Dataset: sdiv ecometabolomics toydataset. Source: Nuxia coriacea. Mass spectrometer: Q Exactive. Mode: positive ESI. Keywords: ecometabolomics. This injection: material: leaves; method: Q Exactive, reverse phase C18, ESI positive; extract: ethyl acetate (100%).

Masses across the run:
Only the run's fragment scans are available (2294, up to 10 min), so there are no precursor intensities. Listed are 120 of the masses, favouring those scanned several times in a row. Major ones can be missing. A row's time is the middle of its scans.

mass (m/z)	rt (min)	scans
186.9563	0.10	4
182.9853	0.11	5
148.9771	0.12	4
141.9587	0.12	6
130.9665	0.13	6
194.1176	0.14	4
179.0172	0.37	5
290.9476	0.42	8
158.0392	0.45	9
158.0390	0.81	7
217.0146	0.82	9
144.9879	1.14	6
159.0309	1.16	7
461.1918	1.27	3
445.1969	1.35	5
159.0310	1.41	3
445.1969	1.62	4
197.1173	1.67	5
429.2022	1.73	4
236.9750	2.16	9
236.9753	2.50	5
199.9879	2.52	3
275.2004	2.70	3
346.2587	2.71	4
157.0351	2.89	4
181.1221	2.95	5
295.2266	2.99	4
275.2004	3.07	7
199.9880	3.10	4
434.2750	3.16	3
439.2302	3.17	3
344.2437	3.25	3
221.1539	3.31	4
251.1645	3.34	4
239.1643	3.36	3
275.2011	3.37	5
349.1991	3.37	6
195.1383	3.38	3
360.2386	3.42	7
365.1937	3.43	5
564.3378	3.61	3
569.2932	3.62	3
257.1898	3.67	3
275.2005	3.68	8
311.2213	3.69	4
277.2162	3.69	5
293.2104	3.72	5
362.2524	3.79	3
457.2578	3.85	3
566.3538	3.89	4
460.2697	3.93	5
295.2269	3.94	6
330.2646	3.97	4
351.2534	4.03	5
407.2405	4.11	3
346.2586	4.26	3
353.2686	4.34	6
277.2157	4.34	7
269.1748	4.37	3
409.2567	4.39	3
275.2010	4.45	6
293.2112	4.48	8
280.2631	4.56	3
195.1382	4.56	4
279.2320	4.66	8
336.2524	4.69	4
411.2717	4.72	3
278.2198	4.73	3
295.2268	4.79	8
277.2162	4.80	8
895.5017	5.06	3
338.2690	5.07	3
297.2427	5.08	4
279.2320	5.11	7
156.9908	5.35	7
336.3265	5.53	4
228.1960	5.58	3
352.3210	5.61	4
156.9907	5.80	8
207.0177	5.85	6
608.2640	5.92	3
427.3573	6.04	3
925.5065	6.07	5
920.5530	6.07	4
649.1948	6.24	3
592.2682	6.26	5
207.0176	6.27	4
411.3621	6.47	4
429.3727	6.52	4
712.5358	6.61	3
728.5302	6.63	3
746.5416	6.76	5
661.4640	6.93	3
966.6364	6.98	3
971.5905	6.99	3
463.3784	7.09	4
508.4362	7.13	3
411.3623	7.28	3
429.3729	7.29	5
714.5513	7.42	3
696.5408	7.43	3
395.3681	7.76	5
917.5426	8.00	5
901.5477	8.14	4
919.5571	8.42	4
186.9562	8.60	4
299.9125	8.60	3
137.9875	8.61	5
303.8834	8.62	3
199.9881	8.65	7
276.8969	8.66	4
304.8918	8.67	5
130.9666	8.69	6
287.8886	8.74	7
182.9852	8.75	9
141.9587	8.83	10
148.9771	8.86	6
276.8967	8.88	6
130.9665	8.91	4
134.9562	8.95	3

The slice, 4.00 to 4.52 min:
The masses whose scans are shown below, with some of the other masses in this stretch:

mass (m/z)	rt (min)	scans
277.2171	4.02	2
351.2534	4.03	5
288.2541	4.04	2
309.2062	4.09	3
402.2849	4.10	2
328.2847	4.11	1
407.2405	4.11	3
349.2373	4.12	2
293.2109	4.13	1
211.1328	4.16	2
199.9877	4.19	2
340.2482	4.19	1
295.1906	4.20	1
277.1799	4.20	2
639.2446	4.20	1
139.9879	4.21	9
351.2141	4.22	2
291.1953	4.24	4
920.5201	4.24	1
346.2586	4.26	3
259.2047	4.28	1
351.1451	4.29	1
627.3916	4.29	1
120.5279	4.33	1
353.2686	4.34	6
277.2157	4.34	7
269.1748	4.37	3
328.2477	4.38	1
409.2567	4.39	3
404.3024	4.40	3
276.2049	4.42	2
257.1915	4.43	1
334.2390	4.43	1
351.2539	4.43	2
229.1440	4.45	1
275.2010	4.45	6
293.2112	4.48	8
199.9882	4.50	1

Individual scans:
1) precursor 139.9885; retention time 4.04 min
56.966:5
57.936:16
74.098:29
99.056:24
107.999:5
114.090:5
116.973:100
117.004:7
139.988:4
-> Reads as inorganic or metal-containing ion. This scan alone may not settle the call.

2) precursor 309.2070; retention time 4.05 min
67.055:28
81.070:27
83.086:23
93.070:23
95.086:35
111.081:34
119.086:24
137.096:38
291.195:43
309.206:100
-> Ion formula C18H29O4+; adduct and structure open.
Assigned peaks:
  309.206 C18H29O4+ (precursor)
  137.096 C9H13O+ loss of C9H16O3
  119.086 C9H11+ loss of C9H18O4
  111.081 C7H11O+ loss of C11H18O3
  95.086 C7H11+
  93.070 C7H9+
  83.086 C6H11+
  81.070 C6H9+
  67.055 C5H7+

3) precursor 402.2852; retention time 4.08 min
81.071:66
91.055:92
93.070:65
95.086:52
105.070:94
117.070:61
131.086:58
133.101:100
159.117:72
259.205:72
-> C21H40NO6+; most likely C21H36O6 as [M+NH4]+. No structure assigned.
Assigned peaks:
  259.205 C18H27O+
  159.117 C12H15+
  133.101 C10H13+
  131.086 C10H11+
  117.070 C9H9+
  105.070 C8H9+
  95.086 C7H11+
  93.070 C7H9+
  91.055 C7H7+
  81.071 C6H9+

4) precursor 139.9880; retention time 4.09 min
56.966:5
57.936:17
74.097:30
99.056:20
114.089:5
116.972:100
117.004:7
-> Reads as inorganic or metal-containing ion. This scan alone may not settle the call.

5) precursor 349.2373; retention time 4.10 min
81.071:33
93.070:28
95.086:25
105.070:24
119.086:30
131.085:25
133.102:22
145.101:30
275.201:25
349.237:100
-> Comes out with scan 3, and together they fit one molecule, C21H36O6, as [M+NH4]+ there and [M+H-2H2O]+ here. That would make the ion C21H33O4+.
Assigned peaks:
  349.237 C21H33O4+ (precursor)
  275.201 C18H27O2+ loss of C3H6O2
  145.101 C11H13+
  133.102 C10H13+
  131.085 C10H11+
  119.086 C9H11+
  105.070 C8H9+
  95.086 C7H11+
  93.070 C7H9+
  81.071 C6H9+

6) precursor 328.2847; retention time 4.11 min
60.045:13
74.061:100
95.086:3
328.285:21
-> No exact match. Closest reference: 3-hydroxyhexadecanoyl serine, CCCCCCCCCCCCCC(O)CC(=O)NC(CO)C(=O)O ([M+H]+ 360.2744), shifted by -31.9898 (-O2). Formula C19H37NO3, [M+H]+. Reads as two oxygens fewer. The link is tentative.
Assigned peaks:
  328.285 C19H38NO3+ (precursor)
  95.086 C7H11+
  74.061 C3H8NO+
  60.045 C2H6NO+

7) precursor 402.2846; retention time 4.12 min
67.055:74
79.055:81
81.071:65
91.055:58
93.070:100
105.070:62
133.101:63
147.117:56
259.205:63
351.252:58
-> C21H40NO6+; most likely C21H36O6 as [M+NH4]+. No structure assigned.
Assigned peaks:
  259.205 C18H27O+
  147.117 C11H15+
  133.101 C10H13+
  105.070 C8H9+
  93.070 C7H9+
  91.055 C7H7+
  81.071 C6H9+
  79.055 C6H7+
  67.055 C5H7+

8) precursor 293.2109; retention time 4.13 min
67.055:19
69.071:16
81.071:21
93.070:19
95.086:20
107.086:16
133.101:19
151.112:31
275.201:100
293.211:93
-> Ion formula C18H29O3+; adduct and structure open. Class: Fatty Acyls.
Assigned peaks:
  293.211 C18H29O3+ (precursor)
  275.201 C18H27O2+ loss of H2O
  151.112 C10H15O+ loss of C8H14O2
  133.101 C10H13+ loss of C8H16O3
  107.086 C8H11+ loss of C10H18O3
  95.086 C7H11+ loss of C11H18O3
  93.070 C7H9+
  81.071 C6H9+
  69.071 C5H9+
  67.055 C5H7+

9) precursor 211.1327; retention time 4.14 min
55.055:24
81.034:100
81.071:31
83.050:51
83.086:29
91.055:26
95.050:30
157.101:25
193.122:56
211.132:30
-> Ion formula C12H19O3+; adduct and structure open.
Assigned peaks:
  211.132 C12H19O3+ (precursor)
  193.122 C12H17O2+ loss of H2O
  95.050 C6H7O+ loss of C6H12O2
  91.055 C7H7+ loss of C5H12O3
  83.086 C6H11+ loss of C6H8O3
  83.050 C5H7O+ loss of C7H12O2
  81.071 C6H9+ loss of C6H10O3
  81.034 C5H5O+ loss of C7H14O2
  55.055 C4H7+ loss of C8H12O3

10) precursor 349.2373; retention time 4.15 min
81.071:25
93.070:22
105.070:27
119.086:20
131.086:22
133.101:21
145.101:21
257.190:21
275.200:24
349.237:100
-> Appears at about the same time as scan 3, and together they fit one molecule, C21H36O6, as [M+NH4]+ there and [M+H-2H2O]+ here. The ion is then C21H33O4+.
Assigned peaks:
  349.237 C21H33O4+ (precursor)
  257.190 C18H25O+ loss of C3H8O3
  145.101 C11H13+
  133.101 C10H13+
  131.086 C10H11+
  119.086 C9H11+
  105.070 C8H9+
  93.070 C7H9+
  81.071 C6H9+
Structure candidates for C21H34O5 [M+H-H2O]+, most likely first:
  CCC=CCC1C(=O)C=CC1CCCCCCCC(=O)OCC(O)CO (38%)
  not listed (62%)

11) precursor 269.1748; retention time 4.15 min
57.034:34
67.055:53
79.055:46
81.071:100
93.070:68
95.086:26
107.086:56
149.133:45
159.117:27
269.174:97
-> Ion formula C15H25O4+; adduct and structure open.
Assigned peaks:
  269.174 C15H25O4+ (precursor)
  159.117 C12H15+
  149.133 C11H17+ loss of C4H8O4
  107.086 C8H11+ loss of C7H14O4
  95.086 C7H11+ loss of C8H14O4
  93.070 C7H9+ loss of C8H16O4
  81.071 C6H9+ loss of C9H16O4
  79.055 C6H7+ loss of C9H18O4
  67.055 C5H7+
  57.034 C3H5O+

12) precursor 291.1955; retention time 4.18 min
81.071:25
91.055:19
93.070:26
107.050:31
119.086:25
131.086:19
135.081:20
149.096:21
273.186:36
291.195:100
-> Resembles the [M+H-H2O]+ spectrum of FA 18:3;O2 (m/z 293.2111); the precursor differs by -H2. Ion formula C18H27O3+. The scaffold is a hypothesis.
Assigned peaks:
  291.195 C18H27O3+ (precursor)
  273.186 C18H25O2+ loss of H2O
  149.096 C10H13O+ loss of C8H14O2
  135.081 C9H11O+ loss of C9H16O2
  131.086 C10H11+ loss of C8H16O3
  119.086 C9H11+ loss of C9H16O3
  107.050 C7H7O+ loss of C11H20O2
  93.070 C7H9+ loss of C11H18O3
  91.055 C7H7+
  81.071 C6H9+

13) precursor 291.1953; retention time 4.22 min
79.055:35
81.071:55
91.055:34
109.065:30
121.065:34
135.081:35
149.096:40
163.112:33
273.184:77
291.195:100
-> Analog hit: FA 18:3;O2 | [M+H-H2O]+ | delta -2.0157 | -H2. That gives C18H27O3+. Treat the relationship as a lead only.
Assigned peaks:
  291.195 C18H27O3+ (precursor)
  273.184 C18H25O2+ loss of H2O
  163.112 C11H15O+ loss of C7H12O2
  149.096 C10H13O+ loss of C8H14O2
  135.081 C9H11O+ loss of C9H16O2
  121.065 C8H9O+ loss of C10H18O2
  109.065 C7H9O+ loss of C11H18O2
  91.055 C7H7+
  81.071 C6H9+
  79.055 C6H7+

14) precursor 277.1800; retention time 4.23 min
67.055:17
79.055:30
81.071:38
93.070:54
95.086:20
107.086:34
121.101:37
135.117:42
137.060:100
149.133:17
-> Ion formula C17H25O3+; adduct and structure open.
Assigned peaks:
  149.133 C11H17+ loss of C6H8O3
  137.060 C8H9O2+ loss of C9H16O
  135.117 C10H15+ loss of C7H10O3
  121.101 C9H13+ loss of C8H12O3
  107.086 C8H11+ loss of C9H14O3
  95.086 C7H11+ loss of C10H14O3
  93.070 C7H9+ loss of C10H16O3
  81.071 C6H9+ loss of C11H16O3
  79.055 C6H7+ loss of C11H18O3
  67.055 C5H7+

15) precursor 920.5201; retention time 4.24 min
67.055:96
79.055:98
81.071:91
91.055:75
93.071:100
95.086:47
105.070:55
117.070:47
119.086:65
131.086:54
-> Small ions: 131.086 C10H11+, 119.086 C9H11+, 117.070 C9H9+, 105.070 C8H9+, 95.086 C7H11+, 93.071 C7H9+, 91.055 C7H7+, 81.071 C6H9+, 79.055 C6H7+, 67.055 C5H7+.

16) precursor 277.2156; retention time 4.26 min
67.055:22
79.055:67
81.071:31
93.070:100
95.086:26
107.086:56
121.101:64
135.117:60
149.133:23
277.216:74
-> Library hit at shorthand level: FA 18:3;O | C18H30O3 | [M+H-H2O]+. Compound class: fatty acid.
Assigned peaks:
  277.216 C18H29O2+ (precursor)
  149.133 C11H17+ loss of C7H12O2
  135.117 C10H15+ loss of C8H14O2
  121.101 C9H13+ loss of C9H16O2
  107.086 C8H11+ loss of C10H18O2
  95.086 C7H11+ loss of C11H18O2
  93.070 C7H9+ loss of C11H20O2
  81.071 C6H9+ loss of C12H20O2
  79.055 C6H7+ loss of C12H22O2
  67.055 C5H7+

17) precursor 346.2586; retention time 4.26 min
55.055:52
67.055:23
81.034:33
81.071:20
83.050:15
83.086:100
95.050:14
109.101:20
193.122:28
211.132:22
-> C18H36NO5+; most likely C18H32O5 as [M+NH4]+. No structure assigned.
Assigned peaks:
  109.101 C8H13+
  95.050 C6H7O+
  83.086 C6H11+
  83.050 C5H7O+
  81.071 C6H9+
  81.034 C5H5O+
  67.055 C5H7+
  55.055 C4H7+

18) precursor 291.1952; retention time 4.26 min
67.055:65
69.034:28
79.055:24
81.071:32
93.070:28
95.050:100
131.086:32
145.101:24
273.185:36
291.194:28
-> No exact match. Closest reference: FA 18:3;O2 ([M+H-H2O]+ 293.2111), shifted by -2.0157 (-H2). Ion formula C18H27O3+. The link is tentative.
Assigned peaks:
  291.194 C18H27O3+ (precursor)
  273.185 C18H25O2+ loss of H2O
  131.086 C10H11+ loss of C8H16O3
  95.050 C6H7O+ loss of C12H20O2
  93.070 C7H9+ loss of C11H18O3
  81.071 C6H9+
  79.055 C6H7+
  69.034 C4H5O+
  67.055 C5H7+

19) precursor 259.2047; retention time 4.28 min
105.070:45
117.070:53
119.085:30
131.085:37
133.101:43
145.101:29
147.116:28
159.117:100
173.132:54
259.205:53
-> Comes out with scan 16, and together they fit one molecule, C18H30O3, as [M+H-H2O]+ there and [M+H-2H2O]+ here. The ion is then C18H27O+.
Assigned peaks:
  259.205 C18H27O+ (precursor)
  159.117 C12H15+ loss of C6H12O
  145.101 C11H13+ loss of C7H14O
  133.101 C10H13+ loss of C8H14O
  131.085 C10H11+ loss of C8H16O
  119.085 C9H11+ loss of C9H16O
  117.070 C9H9+ loss of C9H18O
  105.070 C8H9+ loss of C10H18O

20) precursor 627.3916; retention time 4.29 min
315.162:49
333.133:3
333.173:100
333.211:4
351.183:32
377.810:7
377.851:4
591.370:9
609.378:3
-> Candidate ion formulas, none certain: C37H55O8+ 0.57. The first would be C37H54O8 as [M+H]+. Under C37H55O8+: assigned product ions: 591.370 C37H51O6+, 351.183 C19H27O6+, 333.173 C19H25O5+, 315.162 C19H23O4+.

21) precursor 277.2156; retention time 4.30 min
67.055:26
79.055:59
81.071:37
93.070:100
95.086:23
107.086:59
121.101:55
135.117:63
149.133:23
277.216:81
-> Ion formula C18H29O2+; adduct and structure open. Class: Fatty Acyls.
Assigned peaks:
  277.216 C18H29O2+ (precursor)
  149.133 C11H17+ loss of C7H12O2
  135.117 C10H15+ loss of C8H14O2
  121.101 C9H13+ loss of C9H16O2
  107.086 C8H11+ loss of C10H18O2
  95.086 C7H11+ loss of C11H18O2
  93.070 C7H9+ loss of C11H20O2
  81.071 C6H9+ loss of C12H20O2
  79.055 C6H7+ loss of C12H22O2
  67.055 C5H7+

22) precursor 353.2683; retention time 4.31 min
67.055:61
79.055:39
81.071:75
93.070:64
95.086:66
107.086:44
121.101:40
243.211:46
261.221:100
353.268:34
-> Ion formula C21H37O4+; adduct and structure open. Class: Fatty Acyls.
Assigned peaks:
  353.268 C21H37O4+ (precursor)
  261.221 C18H29O+ loss of C3H8O3
  243.211 C18H27+
  121.101 C9H13+
  107.086 C8H11+
  95.086 C7H11+
  93.070 C7H9+
  81.071 C6H9+
  79.055 C6H7+
  67.055 C5H7+

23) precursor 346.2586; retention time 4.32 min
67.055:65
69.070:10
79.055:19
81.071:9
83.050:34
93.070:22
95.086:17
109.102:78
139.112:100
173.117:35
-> C18H36NO5+; most likely C18H32O5 as [M+NH4]+. No structure assigned.
Assigned peaks:
  173.117 C9H17O3+ loss of C9H19NO2
  139.112 C9H15O+
  109.102 C8H13+
  95.086 C7H11+
  93.070 C7H9+
  83.050 C5H7O+
  81.071 C6H9+
  79.055 C6H7+
  69.070 C5H9+
  67.055 C5H7+

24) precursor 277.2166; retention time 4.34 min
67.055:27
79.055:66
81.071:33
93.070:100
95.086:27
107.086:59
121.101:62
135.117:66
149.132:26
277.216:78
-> Ion formula C18H29O2+; adduct and structure open. Class: Fatty Acyls.
Assigned peaks:
  277.216 C18H29O2+ (precursor)
  149.132 C11H17+ loss of C7H12O2
  135.117 C10H15+ loss of C8H14O2
  121.101 C9H13+ loss of C9H16O2
  107.086 C8H11+ loss of C10H18O2
  95.086 C7H11+ loss of C11H18O2
  93.070 C7H9+ loss of C11H20O2
  81.071 C6H9+ loss of C12H20O2
  79.055 C6H7+ loss of C12H22O2
  67.055 C5H7+

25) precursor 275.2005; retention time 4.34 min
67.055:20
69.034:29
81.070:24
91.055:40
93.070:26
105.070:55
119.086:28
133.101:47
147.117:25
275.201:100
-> Ion formula C18H27O2+; adduct and structure open. Class: Fatty Acyls.
Assigned peaks:
  275.201 C18H27O2+ (precursor)
  147.117 C11H15+ loss of C7H12O2
  133.101 C10H13+ loss of C8H14O2
  119.086 C9H11+ loss of C9H16O2
  105.070 C8H9+ loss of C10H18O2
  93.070 C7H9+ loss of C11H18O2
  91.055 C7H7+ loss of C11H20O2
  81.070 C6H9+ loss of C12H18O2
  69.034 C4H5O+
  67.055 C5H7+

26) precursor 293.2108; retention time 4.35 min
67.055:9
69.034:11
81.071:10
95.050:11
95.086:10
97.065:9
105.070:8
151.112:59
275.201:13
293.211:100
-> Ion formula C18H29O3+; adduct and structure open.
Assigned peaks:
  293.211 C18H29O3+ (precursor)
  275.201 C18H27O2+ loss of H2O
  151.112 C10H15O+ loss of C8H14O2
  105.070 C8H9+ loss of C10H20O3
  97.065 C6H9O+ loss of C12H20O2
  95.086 C7H11+ loss of C11H18O3
  95.050 C6H7O+ loss of C12H22O2
  81.071 C6H9+
  69.034 C4H5O+
  67.055 C5H7+

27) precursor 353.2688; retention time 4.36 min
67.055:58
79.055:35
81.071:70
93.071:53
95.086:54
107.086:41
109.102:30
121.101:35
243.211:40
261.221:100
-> Ion formula C21H37O4+; adduct and structure open. Class: Fatty Acyls.
Assigned peaks:
  261.221 C18H29O+ loss of C3H8O3
  243.211 C18H27+
  121.101 C9H13+
  109.102 C8H13+
  107.086 C8H11+
  95.086 C7H11+
  93.071 C7H9+
  81.071 C6H9+
  79.055 C6H7+
  67.055 C5H7+

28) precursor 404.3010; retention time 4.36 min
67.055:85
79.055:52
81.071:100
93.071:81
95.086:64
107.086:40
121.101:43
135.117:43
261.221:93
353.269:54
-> C21H42NO6+; most likely C21H38O6 as [M+NH4]+. No structure assigned.
Assigned peaks:
  261.221 C18H29O+
  135.117 C10H15+
  121.101 C9H13+
  107.086 C8H11+
  95.086 C7H11+
  93.071 C7H9+
  81.071 C6H9+
  79.055 C6H7+
  67.055 C5H7+

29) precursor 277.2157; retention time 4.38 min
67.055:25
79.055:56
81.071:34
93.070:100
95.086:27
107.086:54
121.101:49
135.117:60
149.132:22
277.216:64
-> Ion formula C18H29O2+; adduct and structure open. Class: Fatty Acyls.
Assigned peaks:
  277.216 C18H29O2+ (precursor)
  149.132 C11H17+ loss of C7H12O2
  135.117 C10H15+ loss of C8H14O2
  121.101 C9H13+ loss of C9H16O2
  107.086 C8H11+ loss of C10H18O2
  95.086 C7H11+ loss of C11H18O2
  93.070 C7H9+ loss of C11H20O2
  81.071 C6H9+ loss of C12H20O2
  79.055 C6H7+ loss of C12H22O2
  67.055 C5H7+

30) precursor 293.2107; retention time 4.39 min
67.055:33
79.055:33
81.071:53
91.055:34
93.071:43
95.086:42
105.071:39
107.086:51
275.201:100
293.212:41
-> Ion formula C18H29O3+; adduct and structure open.
Assigned peaks:
  293.212 C18H29O3+ (precursor)
  275.201 C18H27O2+ loss of H2O
  107.086 C8H11+ loss of C10H18O3
  105.071 C8H9+ loss of C10H20O3
  95.086 C7H11+ loss of C11H18O3
  93.071 C7H9+
  91.055 C7H7+
  81.071 C6H9+
  79.055 C6H7+
  67.055 C5H7+

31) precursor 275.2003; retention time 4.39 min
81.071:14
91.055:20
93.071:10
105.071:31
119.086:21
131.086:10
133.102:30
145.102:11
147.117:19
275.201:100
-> Ion formula C18H27O2+; adduct and structure open. Class: Fatty Acyls.
Assigned peaks:
  275.201 C18H27O2+ (precursor)
  147.117 C11H15+ loss of C7H12O2
  145.102 C11H13+ loss of C7H14O2
  133.102 C10H13+ loss of C8H14O2
  131.086 C10H11+ loss of C8H16O2
  119.086 C9H11+ loss of C9H16O2
  105.071 C8H9+ loss of C10H18O2
  93.071 C7H9+ loss of C11H18O2
  91.055 C7H7+ loss of C11H20O2
  81.071 C6H9+ loss of C12H18O2

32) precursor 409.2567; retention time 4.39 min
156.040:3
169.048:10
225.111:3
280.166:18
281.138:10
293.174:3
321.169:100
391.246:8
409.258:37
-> Elutes with scan 28, and the two masses fit one molecule, C21H38O6, as [M+NH4]+ there and [M+Na]+ here. That would make the ion C21H38NaO6+.
Assigned peaks:
  409.258 C21H38NaO6+ (precursor)
  391.246 C21H36NaO5+ loss of H2O
  321.169 C16H26NaO5+ loss of C5H12O
  281.138 C13H22NaO5+ loss of C8H16O
  169.048 C6H10NaO4+

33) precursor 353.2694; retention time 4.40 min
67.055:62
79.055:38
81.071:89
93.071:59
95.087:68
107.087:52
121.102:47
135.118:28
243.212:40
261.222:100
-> Ion formula C21H37O4+; adduct and structure open. Class: Fatty Acyls.
Assigned peaks:
  261.222 C18H29O+ loss of C3H8O3
  243.212 C18H27+
  135.118 C10H15+
  121.102 C9H13+
  107.087 C8H11+
  95.087 C7H11+
  93.071 C7H9+
  81.071 C6H9+
  79.055 C6H7+
  67.055 C5H7+

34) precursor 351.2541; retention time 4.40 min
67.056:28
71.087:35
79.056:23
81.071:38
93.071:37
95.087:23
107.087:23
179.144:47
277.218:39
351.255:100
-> Appears at about the same time as scan 28, and the two masses fit one molecule, C21H38O6, as [M+NH4]+ there and [M+H-2H2O]+ here. The ion is then C21H35O4+.
Assigned peaks:
  351.255 C21H35O4+ (precursor)
  277.218 C18H29O2+ loss of C3H6O2
  179.144 C12H19O+ loss of C9H16O3
  107.087 C8H11+
  95.087 C7H11+
  93.071 C7H9+
  81.071 C6H9+

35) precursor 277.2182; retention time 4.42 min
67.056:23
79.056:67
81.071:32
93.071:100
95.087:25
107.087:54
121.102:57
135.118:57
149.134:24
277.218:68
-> Best ion formula, uncertain: C18H29O2+.
Assigned peaks:
  277.218 C18H29O2+ (precursor)
  149.134 C11H17+ loss of C7H12O2
  135.118 C10H15+ loss of C8H14O2
  121.102 C9H13+ loss of C9H16O2
  107.087 C8H11+ loss of C10H18O2
  95.087 C7H11+ loss of C11H18O2
  93.071 C7H9+ loss of C11H20O2
  81.071 C6H9+ loss of C12H20O2
  79.056 C6H7+ loss of C12H22O2

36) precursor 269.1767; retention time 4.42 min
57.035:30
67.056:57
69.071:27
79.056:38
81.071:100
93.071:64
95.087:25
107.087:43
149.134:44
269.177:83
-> Ion formula C15H25O4+; adduct and structure open.
Assigned peaks:
  269.177 C15H25O4+ (precursor)
  149.134 C11H17+ loss of C4H8O4
  107.087 C8H11+ loss of C7H14O4
  95.087 C7H11+ loss of C8H14O4
  93.071 C7H9+ loss of C8H16O4
  81.071 C6H9+ loss of C9H16O4
  79.056 C6H7+ loss of C9H18O4

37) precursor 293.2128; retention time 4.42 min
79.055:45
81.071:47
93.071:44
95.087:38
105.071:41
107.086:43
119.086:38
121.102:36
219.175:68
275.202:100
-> Ion formula C18H29O3+; adduct and structure open.
Assigned peaks:
  275.202 C18H27O2+ loss of H2O
  219.175 C15H23O+ loss of C3H6O2
  121.102 C9H13+ loss of C9H16O3
  119.086 C9H11+ loss of C9H18O3
  107.086 C8H11+ loss of C10H18O3
  105.071 C8H9+ loss of C10H20O3
  95.087 C7H11+ loss of C11H18O3
  93.071 C7H9+
  81.071 C6H9+
  79.055 C6H7+

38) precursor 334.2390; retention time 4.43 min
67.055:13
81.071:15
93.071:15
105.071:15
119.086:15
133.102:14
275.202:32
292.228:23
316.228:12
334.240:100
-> Ion formula C20H32NO3+; adduct and structure open.
Assigned peaks:
  334.240 C20H32NO3+ (precursor)
  316.228 C20H30NO2+ loss of H2O
  292.228 C18H30NO2+ loss of C2H2O
  275.202 C18H27O2+ loss of C2H5NO
  133.102 C10H13+
  119.086 C9H11+
  105.071 C8H9+
  93.071 C7H9+
  81.071 C6H9+
  67.055 C5H7+

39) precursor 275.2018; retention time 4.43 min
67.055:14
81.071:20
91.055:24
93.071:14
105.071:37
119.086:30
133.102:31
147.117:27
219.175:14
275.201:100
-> Ion formula C18H27O2+; adduct and structure open. Class: Fatty Acyls.
Assigned peaks:
  275.201 C18H27O2+ (precursor)
  219.175 C15H23O+ loss of C3H4O
  147.117 C11H15+ loss of C7H12O2
  133.102 C10H13+ loss of C8H14O2
  119.086 C9H11+ loss of C9H16O2
  105.071 C8H9+ loss of C10H18O2
  93.071 C7H9+ loss of C11H18O2
  91.055 C7H7+ loss of C11H20O2
  81.071 C6H9+ loss of C12H18O2
  67.055 C5H7+

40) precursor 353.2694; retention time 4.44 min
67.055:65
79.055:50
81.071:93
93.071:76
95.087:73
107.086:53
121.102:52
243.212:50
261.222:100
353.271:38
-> Ion formula C21H37O4+; adduct and structure open. Class: Fatty Acyls.
Assigned peaks:
  353.271 C21H37O4+ (precursor)
  261.222 C18H29O+ loss of C3H8O3
  243.212 C18H27+
  121.102 C9H13+
  107.086 C8H11+
  95.087 C7H11+
  93.071 C7H9+
  81.071 C6H9+
  79.055 C6H7+
  67.055 C5H7+

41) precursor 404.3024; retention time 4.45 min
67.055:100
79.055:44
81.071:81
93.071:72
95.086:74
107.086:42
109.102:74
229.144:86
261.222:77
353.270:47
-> C21H42NO6+; most likely C21H38O6 as [M+NH4]+. No structure assigned.
Assigned peaks:
  261.222 C18H29O+
  229.144 C12H21O4+ loss of C9H21NO2
  109.102 C8H13+
  107.086 C8H11+
  95.086 C7H11+
  93.071 C7H9+
  81.071 C6H9+
  79.055 C6H7+
  67.055 C5H7+

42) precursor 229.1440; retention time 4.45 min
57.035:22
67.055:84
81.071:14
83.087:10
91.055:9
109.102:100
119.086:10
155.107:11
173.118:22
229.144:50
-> C12H21O4+; most likely C12H20O4 as [M+H]+. No structure assigned.
Assigned peaks:
  229.144 C12H21O4+ (precursor)
  173.118 C9H17O3+ loss of C3H4O
  155.107 C9H15O2+ loss of C3H6O2
  119.086 C9H11+
  109.102 C8H13+ loss of C4H8O4
  91.055 C7H7+
  83.087 C6H11+ loss of C6H10O4
  81.071 C6H9+ loss of C6H12O4
  67.055 C5H7+ loss of C7H14O4
  57.035 C3H5O+ loss of C9H16O3

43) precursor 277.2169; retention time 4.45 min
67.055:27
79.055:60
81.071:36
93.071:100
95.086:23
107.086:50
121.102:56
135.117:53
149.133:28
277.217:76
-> Ion formula C18H29O2+; adduct and structure open. Class: Fatty Acyls.
Assigned peaks:
  277.217 C18H29O2+ (precursor)
  149.133 C11H17+ loss of C7H12O2
  135.117 C10H15+ loss of C8H14O2
  121.102 C9H13+ loss of C9H16O2
  107.086 C8H11+ loss of C10H18O2
  95.086 C7H11+ loss of C11H18O2
  93.071 C7H9+ loss of C11H20O2
  81.071 C6H9+ loss of C12H20O2
  79.055 C6H7+ loss of C12H22O2
  67.055 C5H7+

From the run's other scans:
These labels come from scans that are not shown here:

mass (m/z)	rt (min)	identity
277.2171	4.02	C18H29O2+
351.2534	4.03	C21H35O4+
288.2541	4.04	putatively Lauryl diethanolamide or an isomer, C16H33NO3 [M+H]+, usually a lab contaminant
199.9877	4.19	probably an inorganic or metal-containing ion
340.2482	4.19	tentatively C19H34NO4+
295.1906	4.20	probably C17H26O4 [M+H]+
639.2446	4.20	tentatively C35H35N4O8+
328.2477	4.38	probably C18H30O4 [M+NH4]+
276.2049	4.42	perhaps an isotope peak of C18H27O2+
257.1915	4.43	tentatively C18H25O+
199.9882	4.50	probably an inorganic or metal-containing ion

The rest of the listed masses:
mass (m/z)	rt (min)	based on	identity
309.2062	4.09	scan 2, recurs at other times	C18H29O4+ (perhaps background, or a peak's tail)
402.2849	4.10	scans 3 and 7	probably C21H36O6 [M+NH4]+
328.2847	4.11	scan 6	probably C19H37NO3 [M+H]+
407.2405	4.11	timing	probably [M+Na]+ of the molecule that gives 402.2849 (C21H36O6)
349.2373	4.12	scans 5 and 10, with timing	probably [M+H-2H2O]+ of the molecule that gives 402.2849 (C21H36O6)
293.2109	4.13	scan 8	C18H29O3+
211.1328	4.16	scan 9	C12H19O3+
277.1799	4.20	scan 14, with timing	probably [M+H-H2O]+ of the molecule that gives 295.1906 (C17H26O4)
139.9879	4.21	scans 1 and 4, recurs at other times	probably an inorganic or metal-containing ion (perhaps background, or a peak's tail)
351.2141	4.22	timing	probably [M+Na]+ of the molecule that gives 346.2586 (C18H32O5)
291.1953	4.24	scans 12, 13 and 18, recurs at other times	C18H27O3+ (perhaps background, or a peak's tail)
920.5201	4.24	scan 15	unlabelled
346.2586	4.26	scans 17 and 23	probably C18H32O5 [M+NH4]+
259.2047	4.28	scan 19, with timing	probably [M+H-2H2O]+ of the molecule that gives 277.2157 (putatively FA 18:3;O)
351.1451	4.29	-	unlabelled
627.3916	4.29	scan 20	unlabelled
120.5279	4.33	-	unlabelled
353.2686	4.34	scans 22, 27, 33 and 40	C21H37O4+
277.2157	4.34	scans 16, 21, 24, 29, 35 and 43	putatively FA 18:3;O, C18H30O3 [M+H-H2O]+
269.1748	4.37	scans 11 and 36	C15H25O4+
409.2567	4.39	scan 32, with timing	probably [M+Na]+ of the molecule that gives 404.3024 (C21H38O6)
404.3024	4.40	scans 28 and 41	probably C21H38O6 [M+NH4]+
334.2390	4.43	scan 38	C20H32NO3+
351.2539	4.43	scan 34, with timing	probably [M+H-2H2O]+ of the molecule that gives 404.3024 (C21H38O6)
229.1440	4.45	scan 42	probably C12H20O4 [M+H]+
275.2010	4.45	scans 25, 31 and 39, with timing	probably [M+H-2H2O]+ of the molecule that gives 328.2477 (C18H30O4)
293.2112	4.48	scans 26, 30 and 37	C18H29O3+

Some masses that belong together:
- At 4.10 min, 3 masses probably come from one molecule, C21H36O6: 402.2849 [M+NH4]+, 407.2405 [M+Na]+ and 349.2373 [M+H-2H2O]+.
- At 4.20 min, 2 masses probably come from one molecule, C17H26O4: 295.1906 [M+H]+ and 277.1799 [M+H-H2O]+.
- At 4.26 min, 2 masses probably come from one molecule, C18H32O5: 346.2586 [M+NH4]+ and 351.2141 [M+Na]+.
- At 4.34 min, 2 masses probably come from one molecule, putatively FA 18:3;O (C18H30O3): 277.2157 [M+H-H2O]+ and 259.2047 [M+H-2H2O]+.
- At 4.38 min, 2 masses probably come from one molecule, C18H30O4: 328.2477 [M+NH4]+ and 275.2010 [M+H-2H2O]+.
- At 4.40 min, 3 masses probably come from one molecule, C21H38O6: 404.3024 [M+NH4]+, 409.2567 [M+Na]+ and 351.2539 [M+H-2H2O]+.